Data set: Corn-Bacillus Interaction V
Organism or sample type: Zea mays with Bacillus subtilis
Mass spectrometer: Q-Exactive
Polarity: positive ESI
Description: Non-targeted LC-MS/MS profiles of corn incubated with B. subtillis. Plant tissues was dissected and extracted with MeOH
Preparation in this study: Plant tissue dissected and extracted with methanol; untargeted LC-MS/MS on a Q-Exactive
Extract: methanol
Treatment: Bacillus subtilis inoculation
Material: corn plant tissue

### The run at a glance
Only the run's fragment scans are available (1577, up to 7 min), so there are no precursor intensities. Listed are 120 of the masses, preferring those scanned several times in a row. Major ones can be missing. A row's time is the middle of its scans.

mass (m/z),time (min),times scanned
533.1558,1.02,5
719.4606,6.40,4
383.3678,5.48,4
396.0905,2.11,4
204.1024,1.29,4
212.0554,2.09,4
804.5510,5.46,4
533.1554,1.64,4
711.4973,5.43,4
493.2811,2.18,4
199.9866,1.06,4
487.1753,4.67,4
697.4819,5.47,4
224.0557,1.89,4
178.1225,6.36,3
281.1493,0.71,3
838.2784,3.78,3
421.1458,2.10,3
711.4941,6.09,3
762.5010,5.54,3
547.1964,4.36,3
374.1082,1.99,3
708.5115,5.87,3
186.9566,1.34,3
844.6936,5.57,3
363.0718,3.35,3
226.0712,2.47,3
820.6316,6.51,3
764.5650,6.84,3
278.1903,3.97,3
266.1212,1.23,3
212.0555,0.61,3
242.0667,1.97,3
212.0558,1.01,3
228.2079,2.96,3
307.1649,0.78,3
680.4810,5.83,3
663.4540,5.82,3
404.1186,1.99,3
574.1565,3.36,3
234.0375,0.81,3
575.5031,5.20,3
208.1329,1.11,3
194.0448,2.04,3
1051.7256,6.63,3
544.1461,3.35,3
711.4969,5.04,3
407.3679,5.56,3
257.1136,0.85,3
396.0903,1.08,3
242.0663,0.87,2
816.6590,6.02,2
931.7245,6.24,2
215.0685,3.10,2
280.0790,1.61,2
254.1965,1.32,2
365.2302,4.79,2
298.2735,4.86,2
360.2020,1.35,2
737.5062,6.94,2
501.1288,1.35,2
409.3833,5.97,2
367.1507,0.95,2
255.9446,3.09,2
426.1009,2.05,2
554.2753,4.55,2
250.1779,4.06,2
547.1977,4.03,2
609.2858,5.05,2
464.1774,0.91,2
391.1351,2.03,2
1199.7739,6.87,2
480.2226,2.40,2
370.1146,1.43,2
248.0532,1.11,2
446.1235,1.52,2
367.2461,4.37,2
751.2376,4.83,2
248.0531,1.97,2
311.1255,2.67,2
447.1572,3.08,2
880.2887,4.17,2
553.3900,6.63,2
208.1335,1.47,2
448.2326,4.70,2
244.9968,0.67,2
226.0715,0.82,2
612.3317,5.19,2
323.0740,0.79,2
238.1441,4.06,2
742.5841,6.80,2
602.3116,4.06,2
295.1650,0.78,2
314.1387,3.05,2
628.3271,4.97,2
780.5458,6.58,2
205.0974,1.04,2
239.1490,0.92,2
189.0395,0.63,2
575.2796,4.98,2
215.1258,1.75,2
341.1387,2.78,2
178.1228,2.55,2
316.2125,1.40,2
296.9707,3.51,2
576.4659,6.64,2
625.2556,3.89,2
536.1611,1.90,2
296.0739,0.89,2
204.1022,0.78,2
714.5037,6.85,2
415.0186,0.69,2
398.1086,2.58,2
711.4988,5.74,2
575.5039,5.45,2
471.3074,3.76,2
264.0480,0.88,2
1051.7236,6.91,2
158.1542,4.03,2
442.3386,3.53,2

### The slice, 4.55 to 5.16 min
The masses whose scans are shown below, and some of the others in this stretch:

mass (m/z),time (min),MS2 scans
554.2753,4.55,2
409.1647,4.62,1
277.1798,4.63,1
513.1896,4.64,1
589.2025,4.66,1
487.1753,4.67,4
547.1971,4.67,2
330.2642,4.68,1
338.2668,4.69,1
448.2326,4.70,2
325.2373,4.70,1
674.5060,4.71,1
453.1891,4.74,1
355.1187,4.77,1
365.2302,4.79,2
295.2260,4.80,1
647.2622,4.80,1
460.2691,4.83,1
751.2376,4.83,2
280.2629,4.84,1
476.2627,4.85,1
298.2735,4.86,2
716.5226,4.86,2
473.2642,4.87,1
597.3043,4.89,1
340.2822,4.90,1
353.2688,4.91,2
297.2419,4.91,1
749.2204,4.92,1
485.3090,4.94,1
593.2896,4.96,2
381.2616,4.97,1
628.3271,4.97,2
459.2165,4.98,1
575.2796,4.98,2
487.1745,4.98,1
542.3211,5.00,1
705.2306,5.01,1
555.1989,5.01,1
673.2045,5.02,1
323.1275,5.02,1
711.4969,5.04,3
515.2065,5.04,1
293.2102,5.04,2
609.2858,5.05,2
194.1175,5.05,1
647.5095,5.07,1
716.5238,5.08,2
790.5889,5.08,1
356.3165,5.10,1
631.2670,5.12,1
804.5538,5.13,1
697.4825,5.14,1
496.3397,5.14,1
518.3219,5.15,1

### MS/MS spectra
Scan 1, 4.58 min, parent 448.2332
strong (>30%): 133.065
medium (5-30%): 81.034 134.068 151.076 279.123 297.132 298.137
Likely formula C24H30O7 ([M+NH4]+, ion C24H34NO7+). Estimated probability 0.91. Likely class: Benzene and substituted derivatives.
Annotated peaks: 81.034: C5H5O+; 133.065: C9H9O+; 151.076: C9H11O2+; 279.123: C15H19O5+; 297.132: C15H21O6+

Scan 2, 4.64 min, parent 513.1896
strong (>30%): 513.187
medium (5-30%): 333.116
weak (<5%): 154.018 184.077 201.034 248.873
Tentative composition C26H34KO8+. This ion alone may not settle the call.

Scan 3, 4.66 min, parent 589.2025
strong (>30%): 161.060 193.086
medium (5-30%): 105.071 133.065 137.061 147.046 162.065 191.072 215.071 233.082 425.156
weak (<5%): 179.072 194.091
Tentative composition C31H34NaO10+. Estimated probability 0.58.
Annotated peaks: 105.071: C8H9+; 133.065: C9H9O+; 161.060: C10H9O2+; 193.086: C11H13O3+; 215.071: C13H11O3+; 233.082: C13H13O4+; 425.156: C22H26NaO7+

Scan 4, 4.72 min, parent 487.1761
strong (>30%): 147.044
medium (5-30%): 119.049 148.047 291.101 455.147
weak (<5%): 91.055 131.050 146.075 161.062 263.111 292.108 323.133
The ion is C29H27O7+. Estimated probability 0.94.
Annotated peaks: 91.055: C7H7+; 119.049: C8H7O+; 147.044: C9H7O2+; 291.101: C19H15O3+; 455.147: C28H23O6+ (loss of CH4O)

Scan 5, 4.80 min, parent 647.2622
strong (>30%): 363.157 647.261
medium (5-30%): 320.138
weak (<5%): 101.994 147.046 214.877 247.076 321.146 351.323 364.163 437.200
Tentative formulas, best first: C27H43N4O12S+ 0.09.

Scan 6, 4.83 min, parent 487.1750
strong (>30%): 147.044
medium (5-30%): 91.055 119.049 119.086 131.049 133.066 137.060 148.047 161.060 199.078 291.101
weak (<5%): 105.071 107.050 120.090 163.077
The ion is C29H27O7+. Estimated probability 0.94.
Annotated peaks: 91.055: C7H7+; 119.049: C8H7O+; 119.086: C9H11+; 131.049: C9H7O+; 137.060: C8H9O2+; 147.044: C9H7O2+; 161.060: C10H9O2+; 291.101: C19H15O3+

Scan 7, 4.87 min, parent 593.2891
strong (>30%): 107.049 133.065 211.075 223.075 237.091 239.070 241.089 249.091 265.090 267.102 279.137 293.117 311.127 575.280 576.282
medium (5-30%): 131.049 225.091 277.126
Tentative composition C38H41O6+. Estimated probability 0.56.
Annotated peaks: 107.049: C7H7O+; 131.049: C9H7O+; 133.065: C9H9O+; 211.075: C14H11O2+; 223.075: C15H11O2+; 225.091: C15H13O2+; 237.091: C16H13O2+; 239.070: C15H11O3+; 249.091: C17H13O2+; 267.102: C17H15O3+; 279.137: C19H19O2+; 293.117: C19H17O3+; 311.127: C19H19O4+; 575.280: C38H39O5+ (loss of H2O)

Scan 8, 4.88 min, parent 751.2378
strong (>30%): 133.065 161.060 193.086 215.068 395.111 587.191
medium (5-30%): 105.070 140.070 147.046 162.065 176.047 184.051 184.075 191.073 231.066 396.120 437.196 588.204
Likely formula C40H40O13 ([M+Na]+, ion C40H40NaO13+). Estimated probability 0.94.
Annotated peaks: 105.070: C8H9+; 133.065: C9H9O+; 161.060: C10H9O2+; 176.047: C10H8O3+•; 184.051: C12H8O2+•; 193.086: C11H13O3+; 215.068: C11H12NaO3+; 231.066: C13H11O4+; 396.120: C22H20O7+•; 437.196: C26H29O6+

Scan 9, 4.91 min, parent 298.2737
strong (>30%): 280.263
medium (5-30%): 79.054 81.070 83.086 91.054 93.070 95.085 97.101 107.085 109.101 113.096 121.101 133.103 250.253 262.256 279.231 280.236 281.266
The ion is C18H36NO2+. Estimated probability 1.00.
Annotated peaks: 79.054: C6H7+; 81.070: C6H9+; 83.086: C6H11+; 91.054: C7H7+; 93.070: C7H9+; 95.085: C7H11+; 97.101: C7H13+; 107.085: C8H11+; 109.101: C8H13+; 113.096: C7H13O+; 121.101: C9H13+; 250.253: C17H32N+ (loss of CH4O2); 280.263: C18H34NO+ (loss of H2O)

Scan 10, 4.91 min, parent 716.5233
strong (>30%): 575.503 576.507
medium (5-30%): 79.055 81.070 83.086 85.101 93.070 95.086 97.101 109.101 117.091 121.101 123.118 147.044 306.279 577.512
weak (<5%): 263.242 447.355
Lipid: PE 34:2 (C39H74NO8P, [M+H]+).
Annotated peaks: 79.055: C6H7+; 81.070: C6H9+; 83.086: C6H11+; 85.101: C6H13+; 93.070: C7H9+; 95.086: C7H11+; 97.101: C7H13+; 109.101: C8H13+; 117.091: C6H13O2+; 121.101: C9H13+; 147.044: C9H7O2+; 306.279: C20H36NO+; 575.503: C37H67O4+

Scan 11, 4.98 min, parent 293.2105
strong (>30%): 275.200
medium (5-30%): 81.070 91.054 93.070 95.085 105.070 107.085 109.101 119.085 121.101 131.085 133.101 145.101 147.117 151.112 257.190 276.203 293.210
The ion is C18H29O3+. Estimated probability 1.00.
Annotated peaks: 81.070: C6H9+; 91.054: C7H7+; 93.070: C7H9+; 95.085: C7H11+; 105.070: C8H9+; 107.085: C8H11+; 109.101: C8H13+; 119.085: C9H11+; 121.101: C9H13+; 131.085: C10H11+; 133.101: C10H13+; 145.101: C11H13+; 147.117: C11H15+; 151.112: C10H15O+; 257.190: C18H25O+ (loss of 2 H2O); 275.200: C18H27O2+ (loss of H2O); 293.210: precursor

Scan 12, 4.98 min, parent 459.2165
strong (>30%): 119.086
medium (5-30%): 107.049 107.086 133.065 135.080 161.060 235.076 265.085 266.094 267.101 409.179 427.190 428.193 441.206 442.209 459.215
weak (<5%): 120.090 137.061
Tentative composition C29H31O5+. Estimated probability 0.59.
Annotated peaks: 107.049: C7H7O+; 107.086: C8H11+; 119.086: C9H11+; 133.065: C9H9O+; 135.080: C9H11O+; 161.060: C10H9O2+; 235.076: C16H11O2+; 265.085: C17H13O3+; 267.101: C17H15O3+; 409.179: C28H25O3+; 427.190: C28H27O4+ (loss of CH4O); 441.206: C29H29O4+ (loss of H2O); 459.215: precursor

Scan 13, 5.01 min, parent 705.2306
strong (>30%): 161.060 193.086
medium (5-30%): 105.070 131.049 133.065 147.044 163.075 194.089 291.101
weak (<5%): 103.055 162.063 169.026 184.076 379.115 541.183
Likely formula C39H38O11 ([M+Na]+, ion C39H38NaO11+). Estimated probability 0.91.
Annotated peaks: 105.070: C8H9+; 131.049: C9H7O+; 133.065: C9H9O+; 147.044: C9H7O2+; 161.060: C10H9O2+; 163.075: C10H11O2+; 169.026: C9H6NaO2+; 193.086: C11H13O3+; 291.101: C19H15O3+

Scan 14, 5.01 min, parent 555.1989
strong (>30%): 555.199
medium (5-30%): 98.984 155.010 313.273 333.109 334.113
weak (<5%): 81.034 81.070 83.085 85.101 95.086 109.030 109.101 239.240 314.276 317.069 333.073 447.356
Small ions: 109.101 C8H13+, 95.086 C7H11+, 85.101 C6H13+, 83.085 C6H11+, 81.070 C6H9+.

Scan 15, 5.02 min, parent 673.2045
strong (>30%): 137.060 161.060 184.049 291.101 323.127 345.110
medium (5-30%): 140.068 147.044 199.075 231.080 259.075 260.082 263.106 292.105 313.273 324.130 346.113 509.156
Likely formula C38H34O10 ([M+Na]+, ion C38H34NaO10+). Estimated probability 0.98.
Annotated peaks: 137.060: C8H9O2+; 147.044: C9H7O2+; 161.060: C10H9O2+; 184.049: C10H9NaO2+•; 199.075: C13H11O2+; 231.080: C17H11O+; 259.075: C18H11O2+; 263.106: C18H15O2+; 291.101: C19H15O3+; 323.127: C20H19O4+; 345.110: C20H18NaO4+; 509.156: C29H26NaO7+
Chance of each structure for C38H34O10 [M+Na]+: COc1cc(C2Oc3c(OC)cc(C=CCOC(=O)C=Cc4ccc(O)cc4)cc3C2COC(=O)C=Cc2ccc(O)cc2)ccc1O (in silico) (0.11); COc1cc(C2Oc3c(ccc(C=CCOC(=O)C=Cc4ccc(O)cc4)c3OC)C2COC(=O)C=Cc2ccc(O)cc2)ccc1O (in silico) (0.03); other (0.86)

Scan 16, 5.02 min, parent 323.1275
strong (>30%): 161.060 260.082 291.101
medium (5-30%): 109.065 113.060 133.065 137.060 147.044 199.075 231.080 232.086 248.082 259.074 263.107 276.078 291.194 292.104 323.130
The ion is C20H19O4+. Estimated probability 1.00.
Annotated peaks: 109.065: C7H9O+; 113.060: C6H9O2+; 133.065: C9H9O+; 137.060: C8H9O2+; 147.044: C9H7O2+; 161.060: C10H9O2+; 199.075: C13H11O2+; 231.080: C17H11O+ (loss of C3H8O3); 259.074: C18H11O2+; 260.082: C18H12O2+•; 263.107: C18H15O2+ (loss of C2H4O2); 276.078: C18H12O3+•; 291.101: C19H15O3+ (loss of CH4O); 323.130: precursor

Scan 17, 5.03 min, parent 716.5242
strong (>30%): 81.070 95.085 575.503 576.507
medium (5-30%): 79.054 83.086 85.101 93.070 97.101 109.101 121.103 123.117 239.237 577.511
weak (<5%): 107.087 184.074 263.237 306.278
Lipid: PE 34:2 (C39H74NO8P, [M+H]+).
Annotated peaks: 79.054: C6H7+; 81.070: C6H9+; 83.086: C6H11+; 85.101: C6H13+; 93.070: C7H9+; 95.085: C7H11+; 97.101: C7H13+; 109.101: C8H13+; 123.117: C9H15+; 239.237: C16H31O+; 263.237: C18H31O+; 575.503: C37H67O4+

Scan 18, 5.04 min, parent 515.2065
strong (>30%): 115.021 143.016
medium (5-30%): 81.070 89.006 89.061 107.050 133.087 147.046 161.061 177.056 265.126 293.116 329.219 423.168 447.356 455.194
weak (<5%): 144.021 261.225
Small ions: 89.061 C4H9O2+, 81.070 C6H9+.

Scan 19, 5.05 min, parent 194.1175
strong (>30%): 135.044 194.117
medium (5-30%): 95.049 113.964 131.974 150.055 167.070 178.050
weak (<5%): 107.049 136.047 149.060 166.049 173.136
The ion is C11H16NO2+. Estimated probability 0.97.
Annotated peaks: 95.049: C6H7O+ (loss of C5H9NO); 107.049: C7H7O+ (loss of C4H9NO); 135.044: C8H7O2+ (loss of C3H9N); 149.060: C9H9O2+ (loss of C2H7N); 150.055: C8H8NO2+ (loss of C3H8); 194.117: precursor

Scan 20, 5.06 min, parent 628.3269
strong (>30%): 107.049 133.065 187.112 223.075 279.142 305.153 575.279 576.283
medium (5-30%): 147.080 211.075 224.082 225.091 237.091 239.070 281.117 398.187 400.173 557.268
Likely formula C38H42O7 ([M+NH4]+, ion C38H46NO7+). Estimated probability 0.94.
Annotated peaks: 107.049: C7H7O+; 133.065: C9H9O+; 147.080: C10H11O+; 187.112: C13H15O+; 211.075: C14H11O2+; 223.075: C15H11O2+; 225.091: C15H13O2+; 237.091: C16H13O2+; 239.070: C15H11O3+; 281.117: C18H17O3+; 305.153: C21H21O2+; 398.187: C27H26O3+•; 557.268: C38H37O4+; 575.279: C38H39O5+ (loss of 2 H2O + NH3)
Chance of each structure for C38H42O7 [M+NH4]+: Oc1ccc(C=CC(C(O)CCCc2ccc(O)cc2)C2C(O)CC(CCc3ccc(O)cc3)OC2c2ccc(O)cc2)cc1 (0.11); other (0.89)

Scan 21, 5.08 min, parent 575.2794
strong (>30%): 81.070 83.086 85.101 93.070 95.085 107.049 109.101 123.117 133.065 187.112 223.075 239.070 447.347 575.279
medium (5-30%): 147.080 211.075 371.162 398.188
Elutes with scan 20, and the two masses fit one molecule, C38H42O7, as [M+NH4]+ there and [M+H-2H2O]+ here. Without that clue: Tentative formulas, best first: C38H39O5+ 0.67. If C38H39O5+: fragments: 371.162 C25H23O3+, 239.070 C15H11O3+, 223.075 C15H11O2+, 211.075 C14H11O2+, 187.112 C13H15O+, 147.080 C10H11O+, 133.065 C9H9O+, 123.117 C9H15+, 109.101 C8H13+, 107.049 C7H7O+, 95.085 C7H11+, 93.070 C7H9+, 85.101 C6H13+, 83.086 C6H11+, 81.070 C6H9+.

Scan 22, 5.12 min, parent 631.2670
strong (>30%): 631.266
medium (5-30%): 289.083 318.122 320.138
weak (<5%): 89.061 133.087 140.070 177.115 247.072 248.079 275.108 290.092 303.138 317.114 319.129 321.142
Tentative composition C38H40NaO7+. This ion alone may not settle the call. Estimated probability 0.71.
Annotated peaks: 247.072: C15H12NaO2+; 289.083: C17H14NaO3+; 317.114: C19H18NaO3+; 318.122: C19H19NaO3+•; 319.129: C19H20NaO3+; 320.138: C19H21NaO3+•; 631.266: precursor

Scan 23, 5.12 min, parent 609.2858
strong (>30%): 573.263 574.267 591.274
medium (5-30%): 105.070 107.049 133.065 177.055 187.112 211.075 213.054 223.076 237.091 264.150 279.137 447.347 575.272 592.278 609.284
Likely formula C38H40O7 ([M+H]+, ion C38H41O7+). A better scan would help confirm this. Estimated probability 0.71.
Annotated peaks: 105.070: C8H9+; 107.049: C7H7O+; 133.065: C9H9O+; 177.055: C10H9O3+; 187.112: C13H15O+; 211.075: C14H11O2+; 213.054: C13H9O3+; 223.076: C15H11O2+; 237.091: C16H13O2+; 264.150: C19H20O+•; 279.137: C19H19O2+; 573.263: C38H37O5+ (loss of 2 H2O); 591.274: C38H39O6+ (loss of H2O); 609.284: precursor

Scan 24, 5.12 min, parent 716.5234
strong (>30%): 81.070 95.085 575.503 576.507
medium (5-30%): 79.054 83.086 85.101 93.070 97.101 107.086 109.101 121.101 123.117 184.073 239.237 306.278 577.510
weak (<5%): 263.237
The ion is C39H75NO8P+. Estimated probability 1.00. Likely class: Glycerophospholipids.
Annotated peaks: 79.054: C6H7+; 81.070: C6H9+; 83.086: C6H11+; 85.101: C6H13+; 93.070: C7H9+; 95.085: C7H11+; 97.101: C7H13+; 107.086: C8H11+; 109.101: C8H13+; 121.101: C9H13+; 123.117: C9H15+; 184.073: C5H15NO4P+; 239.237: C16H31O+; 263.237: C18H31O+; 306.278: C20H36NO+; 575.503: C37H67O4+

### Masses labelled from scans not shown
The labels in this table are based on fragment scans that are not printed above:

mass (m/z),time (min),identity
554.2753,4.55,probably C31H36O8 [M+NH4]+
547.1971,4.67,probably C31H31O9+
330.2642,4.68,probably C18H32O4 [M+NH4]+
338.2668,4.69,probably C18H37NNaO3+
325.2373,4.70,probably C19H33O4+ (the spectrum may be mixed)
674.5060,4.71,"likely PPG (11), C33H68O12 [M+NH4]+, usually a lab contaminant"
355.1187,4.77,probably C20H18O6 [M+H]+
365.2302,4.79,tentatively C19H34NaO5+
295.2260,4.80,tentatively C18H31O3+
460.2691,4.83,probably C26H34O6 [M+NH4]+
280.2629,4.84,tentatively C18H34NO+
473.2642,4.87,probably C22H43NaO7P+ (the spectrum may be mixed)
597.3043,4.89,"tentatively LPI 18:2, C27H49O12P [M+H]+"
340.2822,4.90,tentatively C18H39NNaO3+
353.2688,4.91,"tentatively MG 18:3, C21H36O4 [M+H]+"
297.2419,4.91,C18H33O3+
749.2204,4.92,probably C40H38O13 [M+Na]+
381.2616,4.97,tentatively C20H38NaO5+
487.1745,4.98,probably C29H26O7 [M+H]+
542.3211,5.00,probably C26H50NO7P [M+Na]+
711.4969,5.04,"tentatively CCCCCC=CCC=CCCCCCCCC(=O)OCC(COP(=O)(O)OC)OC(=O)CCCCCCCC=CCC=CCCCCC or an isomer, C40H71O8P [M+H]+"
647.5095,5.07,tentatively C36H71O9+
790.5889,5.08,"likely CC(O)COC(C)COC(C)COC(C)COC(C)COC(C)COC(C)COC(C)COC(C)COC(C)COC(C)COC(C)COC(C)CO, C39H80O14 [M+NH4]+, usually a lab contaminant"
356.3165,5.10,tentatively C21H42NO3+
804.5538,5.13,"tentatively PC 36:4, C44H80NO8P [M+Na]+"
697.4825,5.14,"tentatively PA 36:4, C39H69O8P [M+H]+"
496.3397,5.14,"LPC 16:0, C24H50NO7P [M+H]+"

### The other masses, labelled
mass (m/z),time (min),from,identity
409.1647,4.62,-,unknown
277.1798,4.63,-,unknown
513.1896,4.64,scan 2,tentatively C26H34KO8+
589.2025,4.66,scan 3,tentatively C31H34NaO10+
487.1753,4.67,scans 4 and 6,C29H27O7+
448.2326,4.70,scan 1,probably C24H30O7 [M+NH4]+
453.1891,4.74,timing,probably [M+Na]+ of the molecule that gives 448.2326 (C24H30O7)
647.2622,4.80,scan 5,unknown
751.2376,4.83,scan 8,probably C40H40O13 [M+Na]+
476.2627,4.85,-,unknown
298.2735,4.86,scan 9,C18H36NO2+
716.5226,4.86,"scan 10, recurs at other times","PE 34:2, C39H74NO8P [M+H]+ (perhaps background, or a peak's tail)"
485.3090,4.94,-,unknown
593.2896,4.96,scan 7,tentatively C38H41O6+
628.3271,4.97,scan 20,probably C38H42O7 [M+NH4]+
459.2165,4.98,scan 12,tentatively C29H31O5+
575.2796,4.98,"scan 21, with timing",probably [M+H-2H2O]+ of the molecule that gives 628.3271 (C38H42O7)
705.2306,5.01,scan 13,probably C39H38O11 [M+Na]+
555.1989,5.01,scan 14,unknown
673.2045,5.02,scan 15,probably C38H34O10 [M+Na]+
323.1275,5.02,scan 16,C20H19O4+
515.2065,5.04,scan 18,unknown
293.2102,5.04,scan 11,C18H29O3+
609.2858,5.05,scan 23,probably C38H40O7 [M+H]+
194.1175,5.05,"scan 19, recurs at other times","C11H16NO2+ (perhaps background, or a peak's tail)"
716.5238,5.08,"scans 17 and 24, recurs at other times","PE 34:2, C39H74NO8P [M+H]+ (perhaps background, or a peak's tail)"
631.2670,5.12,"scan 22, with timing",probably [M+Na]+ of the molecule that gives 609.2858 (C38H40O7)
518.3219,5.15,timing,probably [M+Na]+ of the molecule that gives 496.3397 (LPC 16:0)

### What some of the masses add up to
- At 4.70 min, 2 masses probably come from one molecule, C24H30O7: 448.2326 [M+NH4]+ and 453.1891 [M+Na]+.
- At 4.97 min, 2 masses probably come from one molecule, C38H42O7: 628.3271 [M+NH4]+ and 575.2796 [M+H-2H2O]+.
- At 5.05 min, 2 masses probably come from one molecule, C38H40O7: 609.2858 [M+H]+ and 631.2670 [M+Na]+.
- At 5.14 min, 2 masses probably come from one molecule, LPC 16:0 (C24H50NO7P): 496.3397 [M+H]+ and 518.3219 [M+Na]+.